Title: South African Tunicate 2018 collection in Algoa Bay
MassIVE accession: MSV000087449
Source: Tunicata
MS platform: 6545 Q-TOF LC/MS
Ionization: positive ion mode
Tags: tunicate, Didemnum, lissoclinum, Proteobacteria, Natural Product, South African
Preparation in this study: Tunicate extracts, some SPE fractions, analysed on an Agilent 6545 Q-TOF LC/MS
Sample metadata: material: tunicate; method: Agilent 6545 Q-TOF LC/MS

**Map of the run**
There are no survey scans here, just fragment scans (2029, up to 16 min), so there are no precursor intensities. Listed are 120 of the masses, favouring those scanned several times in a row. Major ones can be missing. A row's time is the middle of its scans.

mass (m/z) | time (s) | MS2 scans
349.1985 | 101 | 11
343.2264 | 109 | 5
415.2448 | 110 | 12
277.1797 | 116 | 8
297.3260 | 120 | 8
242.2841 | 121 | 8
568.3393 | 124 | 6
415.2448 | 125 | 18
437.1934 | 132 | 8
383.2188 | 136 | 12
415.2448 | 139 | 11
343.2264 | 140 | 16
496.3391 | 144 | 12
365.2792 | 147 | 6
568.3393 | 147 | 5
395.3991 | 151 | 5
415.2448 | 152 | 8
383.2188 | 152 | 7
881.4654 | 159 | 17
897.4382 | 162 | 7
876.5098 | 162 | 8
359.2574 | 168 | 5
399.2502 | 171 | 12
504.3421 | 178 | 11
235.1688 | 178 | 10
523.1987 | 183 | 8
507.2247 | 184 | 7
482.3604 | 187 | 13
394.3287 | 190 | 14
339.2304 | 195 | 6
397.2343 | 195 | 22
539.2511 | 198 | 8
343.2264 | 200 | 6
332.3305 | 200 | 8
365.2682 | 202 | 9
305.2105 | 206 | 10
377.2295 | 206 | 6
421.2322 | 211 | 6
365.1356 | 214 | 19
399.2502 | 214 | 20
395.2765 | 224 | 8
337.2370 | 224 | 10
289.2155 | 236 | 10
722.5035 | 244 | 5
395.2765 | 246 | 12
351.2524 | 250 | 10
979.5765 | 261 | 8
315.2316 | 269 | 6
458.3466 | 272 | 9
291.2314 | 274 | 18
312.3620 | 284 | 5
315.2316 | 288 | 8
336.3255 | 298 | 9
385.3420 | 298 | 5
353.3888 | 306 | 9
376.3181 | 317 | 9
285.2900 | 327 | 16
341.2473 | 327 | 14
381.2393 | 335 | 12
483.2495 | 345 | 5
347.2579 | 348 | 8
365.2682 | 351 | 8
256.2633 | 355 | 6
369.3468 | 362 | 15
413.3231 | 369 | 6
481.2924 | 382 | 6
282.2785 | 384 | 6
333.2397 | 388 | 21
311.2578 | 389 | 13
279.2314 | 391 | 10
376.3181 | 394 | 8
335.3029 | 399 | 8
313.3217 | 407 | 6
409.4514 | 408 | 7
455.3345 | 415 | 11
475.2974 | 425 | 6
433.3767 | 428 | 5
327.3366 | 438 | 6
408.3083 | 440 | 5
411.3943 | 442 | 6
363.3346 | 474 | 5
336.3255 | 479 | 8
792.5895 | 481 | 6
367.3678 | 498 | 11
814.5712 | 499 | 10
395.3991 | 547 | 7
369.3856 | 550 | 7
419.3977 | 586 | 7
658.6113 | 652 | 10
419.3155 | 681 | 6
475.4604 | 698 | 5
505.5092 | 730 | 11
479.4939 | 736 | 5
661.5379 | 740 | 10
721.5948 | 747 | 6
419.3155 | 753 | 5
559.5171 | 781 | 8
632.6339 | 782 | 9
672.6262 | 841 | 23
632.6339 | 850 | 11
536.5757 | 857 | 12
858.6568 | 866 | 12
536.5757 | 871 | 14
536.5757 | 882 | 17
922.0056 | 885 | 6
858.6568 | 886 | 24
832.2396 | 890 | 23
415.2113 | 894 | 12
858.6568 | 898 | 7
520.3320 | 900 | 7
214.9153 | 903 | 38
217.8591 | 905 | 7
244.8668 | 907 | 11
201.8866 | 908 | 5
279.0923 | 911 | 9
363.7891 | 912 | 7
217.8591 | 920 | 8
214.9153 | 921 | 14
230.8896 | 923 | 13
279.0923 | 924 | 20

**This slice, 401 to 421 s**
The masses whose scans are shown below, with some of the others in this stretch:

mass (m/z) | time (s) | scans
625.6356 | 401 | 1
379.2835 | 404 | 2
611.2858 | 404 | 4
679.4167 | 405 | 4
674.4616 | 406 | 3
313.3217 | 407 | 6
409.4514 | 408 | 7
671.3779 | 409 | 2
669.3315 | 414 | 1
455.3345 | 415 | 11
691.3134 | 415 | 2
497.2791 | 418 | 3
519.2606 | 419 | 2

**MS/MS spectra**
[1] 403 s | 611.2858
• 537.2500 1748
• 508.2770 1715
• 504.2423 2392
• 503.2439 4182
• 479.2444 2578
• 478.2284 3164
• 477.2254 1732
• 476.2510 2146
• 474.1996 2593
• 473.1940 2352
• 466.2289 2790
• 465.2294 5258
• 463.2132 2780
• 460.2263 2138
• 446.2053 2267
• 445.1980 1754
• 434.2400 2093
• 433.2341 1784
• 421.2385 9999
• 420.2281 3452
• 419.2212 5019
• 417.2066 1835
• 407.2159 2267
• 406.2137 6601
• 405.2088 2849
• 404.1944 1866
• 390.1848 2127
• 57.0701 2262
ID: Ion formula probably C35H39N4O6+. Estimated probability 0.54.
Peaks: m/z 57.0701 C4H9+; m/z 390.1848 C28H24NO+; m/z 404.1944 C24H26N3O3+; m/z 405.2088 C29H27NO+•; m/z 445.1980 C28H29O5+; m/z 446.2053 C26H28N3O4+; m/z 460.2263 C32H30NO2+; m/z 473.1940 C29H29O6+; m/z 474.1996 C27H28N3O5+; m/z 476.2510 C28H34N3O4+; m/z 478.2284 C34H28N3+; m/z 479.2444 C30H31N4O2+; m/z 503.2439 C32H31N4O2+; m/z 537.2500 C32H33N4O4+ loss of C3H6O2

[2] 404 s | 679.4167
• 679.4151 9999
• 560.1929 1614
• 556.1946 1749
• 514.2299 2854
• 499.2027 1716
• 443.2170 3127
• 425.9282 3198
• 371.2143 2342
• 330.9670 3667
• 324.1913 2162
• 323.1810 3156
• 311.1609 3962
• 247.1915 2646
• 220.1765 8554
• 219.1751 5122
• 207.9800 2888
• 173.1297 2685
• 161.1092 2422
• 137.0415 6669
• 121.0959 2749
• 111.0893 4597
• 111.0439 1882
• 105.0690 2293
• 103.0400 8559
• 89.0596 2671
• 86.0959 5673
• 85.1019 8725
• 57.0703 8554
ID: Fragments with one fitting formula: 121.0959 C4H13N2O2+, 111.0439 C6H7O2+, 105.0690 C8H9+, 89.0596 C4H9O2+, 86.0959 C5H12N+, 57.0703 C4H9+. Formula: undetermined. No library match.

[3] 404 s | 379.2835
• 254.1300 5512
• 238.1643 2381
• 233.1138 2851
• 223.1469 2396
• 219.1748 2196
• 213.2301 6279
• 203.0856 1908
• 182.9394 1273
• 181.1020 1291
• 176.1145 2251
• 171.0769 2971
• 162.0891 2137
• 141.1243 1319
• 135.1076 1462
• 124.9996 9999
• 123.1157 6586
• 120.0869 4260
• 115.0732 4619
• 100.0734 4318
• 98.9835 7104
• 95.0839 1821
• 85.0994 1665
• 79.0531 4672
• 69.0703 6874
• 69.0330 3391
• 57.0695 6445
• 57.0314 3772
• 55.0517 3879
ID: Ion formula probably C23H39O4+. Much of the strong signal is not assigned to this ion.

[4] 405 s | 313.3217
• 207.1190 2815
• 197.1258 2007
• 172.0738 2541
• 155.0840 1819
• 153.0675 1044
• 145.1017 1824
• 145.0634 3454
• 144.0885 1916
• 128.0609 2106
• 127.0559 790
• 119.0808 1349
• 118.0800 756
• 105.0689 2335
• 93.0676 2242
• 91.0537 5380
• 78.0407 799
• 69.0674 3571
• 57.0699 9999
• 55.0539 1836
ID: The ion is C19H41N2O+. A better scan would help confirm this.

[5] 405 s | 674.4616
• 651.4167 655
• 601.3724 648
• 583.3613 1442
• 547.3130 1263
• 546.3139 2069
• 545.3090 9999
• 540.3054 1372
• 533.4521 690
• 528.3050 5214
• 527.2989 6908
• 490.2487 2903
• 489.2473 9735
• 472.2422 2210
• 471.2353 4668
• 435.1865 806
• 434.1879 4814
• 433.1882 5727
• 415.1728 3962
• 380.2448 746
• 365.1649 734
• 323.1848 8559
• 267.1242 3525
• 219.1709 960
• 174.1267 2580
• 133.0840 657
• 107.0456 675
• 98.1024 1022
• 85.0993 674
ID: The ion is C39H64NO8+. Estimated probability 0.94.
Peaks: m/z 174.1267 C12H16N+; m/z 267.1242 C17H17NO2+•; m/z 323.1848 C18H27O5+; m/z 472.2422 C27H36O7+•; m/z 489.2473 C27H37O8+; m/z 528.3050 C31H44O7+•; m/z 533.4521 C34H61O4+; m/z 545.3090 C31H45O8+; m/z 601.3724 C35H53O8+ loss of C4H11N

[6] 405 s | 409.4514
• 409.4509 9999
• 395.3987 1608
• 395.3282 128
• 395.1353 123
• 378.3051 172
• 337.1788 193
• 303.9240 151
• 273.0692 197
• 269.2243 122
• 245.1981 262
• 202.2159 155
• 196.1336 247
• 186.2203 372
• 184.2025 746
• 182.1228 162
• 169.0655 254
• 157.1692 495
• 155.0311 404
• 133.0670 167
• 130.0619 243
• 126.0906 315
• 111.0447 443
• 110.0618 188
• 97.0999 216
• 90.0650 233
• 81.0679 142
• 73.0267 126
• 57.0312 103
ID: The ion is C27H57N2+. A better scan would help confirm this.

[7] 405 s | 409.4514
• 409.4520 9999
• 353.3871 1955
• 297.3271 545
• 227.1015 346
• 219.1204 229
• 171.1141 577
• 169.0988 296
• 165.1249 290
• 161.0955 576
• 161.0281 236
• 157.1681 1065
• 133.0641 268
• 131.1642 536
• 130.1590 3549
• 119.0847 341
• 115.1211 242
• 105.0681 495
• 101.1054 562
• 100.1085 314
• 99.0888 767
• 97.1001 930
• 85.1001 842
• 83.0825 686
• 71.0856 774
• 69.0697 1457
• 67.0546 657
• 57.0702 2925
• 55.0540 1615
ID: Ion formula probably C27H57N2+. Another ion of the same compound would help confirm this. Estimated probability 0.72.
Peaks: m/z 55.0540 C4H7+; m/z 57.0702 C4H9+; m/z 67.0546 C5H7+; m/z 69.0697 C5H9+; m/z 71.0856 C5H11+; m/z 85.1001 C6H13+; m/z 97.1001 C7H13+; m/z 130.1590 C8H20N+; m/z 353.3871 C23H49N2+ loss of C4H8; m/z 409.4520 C27H57N2+ precursor

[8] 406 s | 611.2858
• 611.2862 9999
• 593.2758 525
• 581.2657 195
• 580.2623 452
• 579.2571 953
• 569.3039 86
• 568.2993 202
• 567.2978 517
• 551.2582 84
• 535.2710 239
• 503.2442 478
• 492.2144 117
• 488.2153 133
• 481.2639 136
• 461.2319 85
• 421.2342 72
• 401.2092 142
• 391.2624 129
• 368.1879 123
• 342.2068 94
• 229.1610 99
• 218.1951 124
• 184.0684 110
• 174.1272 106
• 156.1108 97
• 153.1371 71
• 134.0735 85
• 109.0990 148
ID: The ion is C35H39N4O6+. Estimated probability 0.97.
Structure candidates for C35H38N4O6 [M+H]+, most likely first: CCC1c2cc3[nH]c4c(c3C)C(=O)C(C(=O)OC)c4c3nc(cc4[nH]c(cc(n2)C1C)c(C(C)=O)c4C)C(C)C3CCC(=O)O 0.37; C=Cc1c(C)c2cc3nc(c(CC(=O)OC)c4nc(cc5[nH]c(cc1[nH]2)c(C)c5CC)C(C)=C4C(=O)O)C(CCC(=O)O)C3C 0.06; CCc1c2[nH]c(c1C)C=C1NC(=C3c4[nH]c(c(C)c4C(=O)C3C(=O)OC)C=c3[nH]c(c(C=O)c3CC)=C2)C(CCC(=O)O)C1C 0.04; something else 0.53
Peaks: m/z 153.1371 C9H17N2+; m/z 174.1272 C12H16N+; m/z 342.2068 C21H28NO3+; m/z 368.1879 C25H24N2O+•; m/z 391.2624 C27H35O2+; m/z 401.2092 C27H29O3+; m/z 488.2153 C28H30N3O5+; m/z 492.2144 C32H30NO4+; m/z 503.2442 C32H31N4O2+; m/z 535.2710 C33H35N4O3+ loss of C2H4O3; m/z 579.2571 C34H35N4O5+ loss of CH4O; m/z 593.2758 C35H37N4O5+ loss of H2O; m/z 611.2862 C35H39N4O6+ precursor

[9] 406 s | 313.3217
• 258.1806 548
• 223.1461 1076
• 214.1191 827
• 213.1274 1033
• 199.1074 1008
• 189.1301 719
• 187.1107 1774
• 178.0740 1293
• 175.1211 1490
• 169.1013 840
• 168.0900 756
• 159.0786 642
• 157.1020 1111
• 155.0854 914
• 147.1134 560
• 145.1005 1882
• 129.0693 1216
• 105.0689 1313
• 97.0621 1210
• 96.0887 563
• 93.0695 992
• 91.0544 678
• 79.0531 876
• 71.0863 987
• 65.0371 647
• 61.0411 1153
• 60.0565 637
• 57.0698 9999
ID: Ion formula probably C19H41N2O+. A better scan would help confirm this.

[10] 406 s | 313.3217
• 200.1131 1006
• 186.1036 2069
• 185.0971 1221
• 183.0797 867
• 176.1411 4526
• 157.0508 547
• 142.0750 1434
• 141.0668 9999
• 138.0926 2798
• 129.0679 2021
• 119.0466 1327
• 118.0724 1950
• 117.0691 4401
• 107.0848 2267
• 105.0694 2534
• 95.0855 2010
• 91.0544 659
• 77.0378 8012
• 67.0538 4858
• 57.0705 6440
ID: The ion is C19H41N2O+. A better scan would help confirm this.

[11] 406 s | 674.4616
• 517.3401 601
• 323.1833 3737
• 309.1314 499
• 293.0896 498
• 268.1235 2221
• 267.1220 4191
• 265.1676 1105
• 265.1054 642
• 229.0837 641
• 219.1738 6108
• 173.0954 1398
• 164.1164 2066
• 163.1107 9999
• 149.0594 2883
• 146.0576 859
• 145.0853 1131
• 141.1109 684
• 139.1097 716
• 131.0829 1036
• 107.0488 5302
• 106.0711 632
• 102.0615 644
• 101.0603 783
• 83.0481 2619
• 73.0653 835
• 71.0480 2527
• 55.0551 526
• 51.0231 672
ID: [M+NH4]+ of C39H60O8; best candidate, uncertain: CC(C)(C)c1cc(CCC(=O)OCC(CO)(CO)COC(=O)CCc2cc(C(C)(C)C)c(O)c(C(C)(C)C)c2)cc(C(C)(C)C)c1O. Estimated probability 0.59. Likely class: Benzene and substituted derivatives.
Structure candidates for C39H60O8 [M+NH4]+, most likely first: CC(C)(C)c1cc(CCC(=O)OCC(CO)(CO)COC(=O)CCc2cc(C(C)(C)C)c(O)c(C(C)(C)C)c2)cc(C(C)(C)C)c1O 0.59; CC(C)(C)c1cc(CCC(=O)OCC(C)(COC(=O)CCc2cc(C(C)(C)C)c(O)c(C(C)(C)C)c2)C(O)O)cc(C(C)(C)C)c1O 0.03; something else 0.38
Peaks: m/z 51.0231 C4H3+; m/z 71.0480 C4H7O+; m/z 73.0653 C4H9O+; m/z 83.0481 C5H7O+; m/z 101.0603 C5H9O2+; m/z 107.0488 C7H7O+; m/z 145.0853 C7H13O3+; m/z 149.0594 C9H9O2+; m/z 163.1107 C11H15O+; m/z 173.0954 C12H13O+; m/z 219.1738 C15H23O+; m/z 265.1054 C14H17O5+; m/z 265.1676 C15H23NO3+•; m/z 267.1220 C14H19O5+; m/z 268.1235 C21H16+•; m/z 309.1314 C16H21O6+; m/z 323.1833 C18H27O5+

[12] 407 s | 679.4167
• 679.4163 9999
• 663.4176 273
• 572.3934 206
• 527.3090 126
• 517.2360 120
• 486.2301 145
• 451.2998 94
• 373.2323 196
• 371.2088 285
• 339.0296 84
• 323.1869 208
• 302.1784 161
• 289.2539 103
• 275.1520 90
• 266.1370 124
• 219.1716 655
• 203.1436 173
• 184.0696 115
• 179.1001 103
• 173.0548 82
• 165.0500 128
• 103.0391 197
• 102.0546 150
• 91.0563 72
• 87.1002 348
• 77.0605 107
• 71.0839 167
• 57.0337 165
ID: Elutes with scan 11, and the two masses fit one molecule, C39H60O8, as [M+NH4]+ there and [M+Na]+ here. That would make the ion C39H60NaO8+.

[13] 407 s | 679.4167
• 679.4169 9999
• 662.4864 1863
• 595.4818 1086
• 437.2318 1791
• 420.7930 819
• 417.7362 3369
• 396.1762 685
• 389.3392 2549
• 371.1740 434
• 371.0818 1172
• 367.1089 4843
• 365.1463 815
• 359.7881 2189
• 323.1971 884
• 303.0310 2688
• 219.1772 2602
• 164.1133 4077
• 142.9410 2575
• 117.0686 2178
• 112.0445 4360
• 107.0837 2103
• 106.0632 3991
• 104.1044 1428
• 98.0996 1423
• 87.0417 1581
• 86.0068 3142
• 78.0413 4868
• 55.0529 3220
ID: Comes out with scan 11, and the two masses fit one molecule, C39H60O8, as [M+NH4]+ there and [M+Na]+ here. That would make the ion C39H60NaO8+.

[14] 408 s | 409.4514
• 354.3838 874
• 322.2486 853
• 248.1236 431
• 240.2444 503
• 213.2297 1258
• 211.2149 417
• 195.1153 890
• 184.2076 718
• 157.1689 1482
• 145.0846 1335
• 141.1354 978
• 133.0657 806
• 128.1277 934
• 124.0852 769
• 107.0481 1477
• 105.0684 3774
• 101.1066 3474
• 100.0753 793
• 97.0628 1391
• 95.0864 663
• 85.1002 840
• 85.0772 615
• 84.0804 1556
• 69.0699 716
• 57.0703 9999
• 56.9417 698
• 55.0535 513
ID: Ion formula probably C27H57N2+. A better scan would help confirm this. Estimated probability 0.78.
Peaks: m/z 55.0535 C4H7+; m/z 57.0703 C4H9+; m/z 69.0699 C5H9+; m/z 84.0804 C5H10N+; m/z 85.1002 C6H13+; m/z 101.1066 C5H13N2+; m/z 157.1689 C9H21N2+; m/z 211.2149 C13H27N2+

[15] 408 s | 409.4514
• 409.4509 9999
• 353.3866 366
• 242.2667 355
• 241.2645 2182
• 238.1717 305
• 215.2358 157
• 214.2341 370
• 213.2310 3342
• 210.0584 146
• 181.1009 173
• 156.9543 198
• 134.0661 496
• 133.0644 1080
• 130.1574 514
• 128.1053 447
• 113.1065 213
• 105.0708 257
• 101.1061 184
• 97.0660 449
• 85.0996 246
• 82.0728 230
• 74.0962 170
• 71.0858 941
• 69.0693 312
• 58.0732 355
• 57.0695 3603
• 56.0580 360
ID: Ion formula probably C27H57N2+. A better scan would help confirm this. Estimated probability 0.78.
Peaks: m/z 57.0695 C4H9+; m/z 69.0693 C5H9+; m/z 71.0858 C5H11+; m/z 74.0962 C4H12N+; m/z 101.1061 C5H13N2+; m/z 113.1065 C6H13N2+; m/z 213.2310 C13H29N2+; m/z 353.3866 C23H49N2+ loss of C4H8; m/z 409.4509 C27H57N2+ precursor

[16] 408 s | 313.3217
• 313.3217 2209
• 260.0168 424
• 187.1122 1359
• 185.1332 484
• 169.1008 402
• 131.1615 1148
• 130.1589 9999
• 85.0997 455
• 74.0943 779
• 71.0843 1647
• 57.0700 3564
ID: Ion C19H41N2O+, likely [M+H]+ of C19H40N2O; structure open. A better scan would help confirm this. Estimated probability 0.71.
Structure candidates for C19H40N2O [M+H]+, most likely first: 1,1-dibutyl-3-decylurea, CCCCCCCCCCNC(=O)N(CCCC)CCCC 0.15; something else 0.85
Peaks: m/z 57.0700 C4H9+; m/z 71.0843 C5H11+; m/z 130.1589 C8H20N+; m/z 313.3217 C19H41N2O+ precursor

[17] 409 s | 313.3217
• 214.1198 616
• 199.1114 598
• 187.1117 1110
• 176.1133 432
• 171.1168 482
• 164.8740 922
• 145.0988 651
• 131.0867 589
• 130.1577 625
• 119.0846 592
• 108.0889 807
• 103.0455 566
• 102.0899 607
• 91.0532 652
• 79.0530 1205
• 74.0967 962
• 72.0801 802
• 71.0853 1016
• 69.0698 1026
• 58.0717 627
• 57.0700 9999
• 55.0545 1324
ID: Ion C19H41N2O+, likely [M+H]+ of C19H40N2O; structure open. Estimated probability 0.74.
Structure candidates for C19H40N2O [M+H]+, most likely first: octadecylurea, CCCCCCCCCCCCCCCCCCNC(N)=O 0.18; something else 0.82
Peaks: m/z 55.0545 C4H7+; m/z 57.0700 C4H9+; m/z 69.0698 C5H9+; m/z 71.0853 C5H11+; m/z 72.0801 C4H10N+; m/z 74.0967 C4H12N+; m/z 79.0530 C6H7+; m/z 91.0532 C7H7+; m/z 119.0846 C9H11+; m/z 130.1577 C8H20N+

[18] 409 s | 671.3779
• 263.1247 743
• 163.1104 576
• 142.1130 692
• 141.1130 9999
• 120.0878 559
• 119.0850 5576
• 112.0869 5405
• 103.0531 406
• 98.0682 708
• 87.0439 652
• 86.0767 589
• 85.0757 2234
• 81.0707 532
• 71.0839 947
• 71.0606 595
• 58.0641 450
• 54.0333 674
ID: Fragments with one fitting formula: 119.0850 C9H11+, 87.0439 C4H7O2+, 85.0757 C4H9N2+, 71.0606 C3H7N2+, 54.0333 C3H4N+. Formula: undetermined. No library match.

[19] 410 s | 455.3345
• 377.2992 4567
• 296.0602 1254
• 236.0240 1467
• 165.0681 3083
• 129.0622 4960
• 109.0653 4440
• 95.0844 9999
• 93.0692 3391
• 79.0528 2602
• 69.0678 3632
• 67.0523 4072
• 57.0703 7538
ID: Ion formula probably C24H48NaO6+. A better scan would help confirm this. Estimated probability 0.83.
Structure candidates for C24H48O6 [M+Na]+, most likely first: 3-(2,3-Dihydroxypropoxy)-2-hydroxypropyl stearate, CCCCCCCCCCCCCCCCCC(=O)OCC(O)COCC(O)CO 0.13; 2-(hydroxymethyl)-6-(16-methylheptadecoxy)oxane-3,4,5-triol, CC(C)CCCCCCCCCCCCCCCOC1OC(CO)C(O)C(O)C1O 0.05; something else 0.82
Peaks: m/z 57.0703 C4H9+; m/z 93.0692 C7H9+; m/z 95.0844 C7H11+; m/z 109.0653 C7H9O+; m/z 377.2992 C22H42NaO3+ loss of C2H6O3

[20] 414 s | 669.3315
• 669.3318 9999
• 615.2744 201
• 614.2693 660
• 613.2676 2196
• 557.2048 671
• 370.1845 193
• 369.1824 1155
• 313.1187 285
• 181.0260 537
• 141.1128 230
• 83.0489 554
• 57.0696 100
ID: Ion C34H55O9P2+, likely [M+H]+ of C34H54O9P2; structure open. A better scan would help confirm this. Estimated probability 0.79.
Structure candidates for C34H54O9P2 [M+H]+, most likely first: COP(=O)(OCC1(CO)COP(=O)(Oc2ccc(C(C)(C)C)cc2C(C)(C)C)OC1)Oc1ccc(C(C)(C)C)cc1C(C)(C)C (in silico) 0.15; something else 0.85
Peaks: m/z 57.0696 C4H9+; m/z 83.0489 C5H7O+; m/z 181.0260 C5H10O5P+; m/z 313.1187 C15H22O5P+; m/z 369.1824 C19H30O5P+; m/z 557.2048 C26H39O9P2+; m/z 613.2676 C30H47O9P2+ loss of C4H8; m/z 669.3318 C34H55O9P2+ precursor

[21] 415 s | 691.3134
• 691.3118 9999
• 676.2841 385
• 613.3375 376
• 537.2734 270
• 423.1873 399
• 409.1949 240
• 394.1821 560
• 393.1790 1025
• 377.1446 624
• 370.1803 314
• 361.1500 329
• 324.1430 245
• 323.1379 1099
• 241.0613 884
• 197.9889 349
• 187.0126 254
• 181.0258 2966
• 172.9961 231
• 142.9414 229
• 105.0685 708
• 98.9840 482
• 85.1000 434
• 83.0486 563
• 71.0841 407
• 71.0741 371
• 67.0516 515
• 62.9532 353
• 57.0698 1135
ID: Appears at about the same time as scan 20, and together they fit one molecule, C34H54O9P2, as [M+H]+ there and [M+Na]+ here. The ion is then C34H54NaO9P2+.
Peaks: m/z 57.0698 C4H9+; m/z 83.0486 C5H7O+; m/z 85.1000 C6H13+; m/z 172.9961 C4H7NaO4P+; m/z 187.0126 C5H9NaO4P+; m/z 394.1821 C21H32O3P2+•; m/z 676.2841 C33H51NaO9P2+•; m/z 691.3118 C34H54NaO9P2+ precursor

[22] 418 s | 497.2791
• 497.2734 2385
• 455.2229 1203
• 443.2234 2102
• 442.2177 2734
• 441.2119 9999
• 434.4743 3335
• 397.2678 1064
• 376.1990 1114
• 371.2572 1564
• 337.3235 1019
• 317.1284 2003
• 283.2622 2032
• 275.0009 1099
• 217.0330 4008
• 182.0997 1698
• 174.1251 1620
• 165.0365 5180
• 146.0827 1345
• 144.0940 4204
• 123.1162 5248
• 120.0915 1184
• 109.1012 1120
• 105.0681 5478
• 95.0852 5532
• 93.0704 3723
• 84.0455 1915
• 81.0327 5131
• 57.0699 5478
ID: The ion is C28H43NaO4P+. Another ion of the same compound would help confirm this.

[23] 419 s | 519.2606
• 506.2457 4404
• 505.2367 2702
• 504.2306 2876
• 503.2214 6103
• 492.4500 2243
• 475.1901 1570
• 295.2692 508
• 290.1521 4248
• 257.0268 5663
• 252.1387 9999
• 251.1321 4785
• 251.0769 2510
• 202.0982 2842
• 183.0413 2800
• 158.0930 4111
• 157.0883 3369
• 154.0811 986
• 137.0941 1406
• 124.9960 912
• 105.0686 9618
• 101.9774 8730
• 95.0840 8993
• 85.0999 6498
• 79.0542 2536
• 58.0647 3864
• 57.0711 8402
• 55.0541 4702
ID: Fragments with one fitting formula: 105.0686 C8H9+, 79.0542 C6H7+, 58.0647 C3H8N+, 55.0541 C4H7+. Formula: undetermined. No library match.

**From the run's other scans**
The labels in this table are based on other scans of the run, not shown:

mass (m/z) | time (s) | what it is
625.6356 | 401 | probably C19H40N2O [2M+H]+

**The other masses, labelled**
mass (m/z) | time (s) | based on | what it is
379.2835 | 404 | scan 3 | tentatively C23H39O4+ (the spectrum may be mixed)
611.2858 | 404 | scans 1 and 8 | tentatively C35H39N4O6+
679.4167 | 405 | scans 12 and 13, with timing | probably [M+Na]+ of the molecule that gives 674.4616 (C39H60O8), usually a lab contaminant
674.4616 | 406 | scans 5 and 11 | tentatively CC(C)(C)c1cc(CCC(=O)OCC(CO)(CO)COC(=O)CCc2cc(C(C)(C)C)c(O)c(C(C)(C)C)c2)cc(C(C)(C)C)c1O, C39H60O8 [M+NH4]+, usually a lab contaminant
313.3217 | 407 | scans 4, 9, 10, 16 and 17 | probably C19H40N2O [M+H]+
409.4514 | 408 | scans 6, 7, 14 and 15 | probably C27H57N2+
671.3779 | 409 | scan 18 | not assigned
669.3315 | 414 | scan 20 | probably C34H54O9P2 [M+H]+
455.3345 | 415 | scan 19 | tentatively C24H48NaO6+
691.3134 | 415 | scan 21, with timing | probably [M+Na]+ of the molecule that gives 669.3315 (C34H54O9P2)
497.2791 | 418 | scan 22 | probably C28H43NaO4P+
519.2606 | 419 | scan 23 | not assigned

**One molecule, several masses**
- At 406 s, 2 masses probably come from one molecule, tentatively CC(C)(C)c1cc(CCC(=O)OCC(CO)(CO)COC(=O)CCc2cc(C(C)(C)C)c(O)c(C(C)(C)C)c2)cc(C(C)(C)C)c1O (C39H60O8), usually a lab contaminant: 674.4616 [M+NH4]+ and 679.4167 [M+Na]+.
- At 414 s, 2 masses probably come from one molecule, C34H54O9P2: 669.3315 [M+H]+ and 691.3134 [M+Na]+.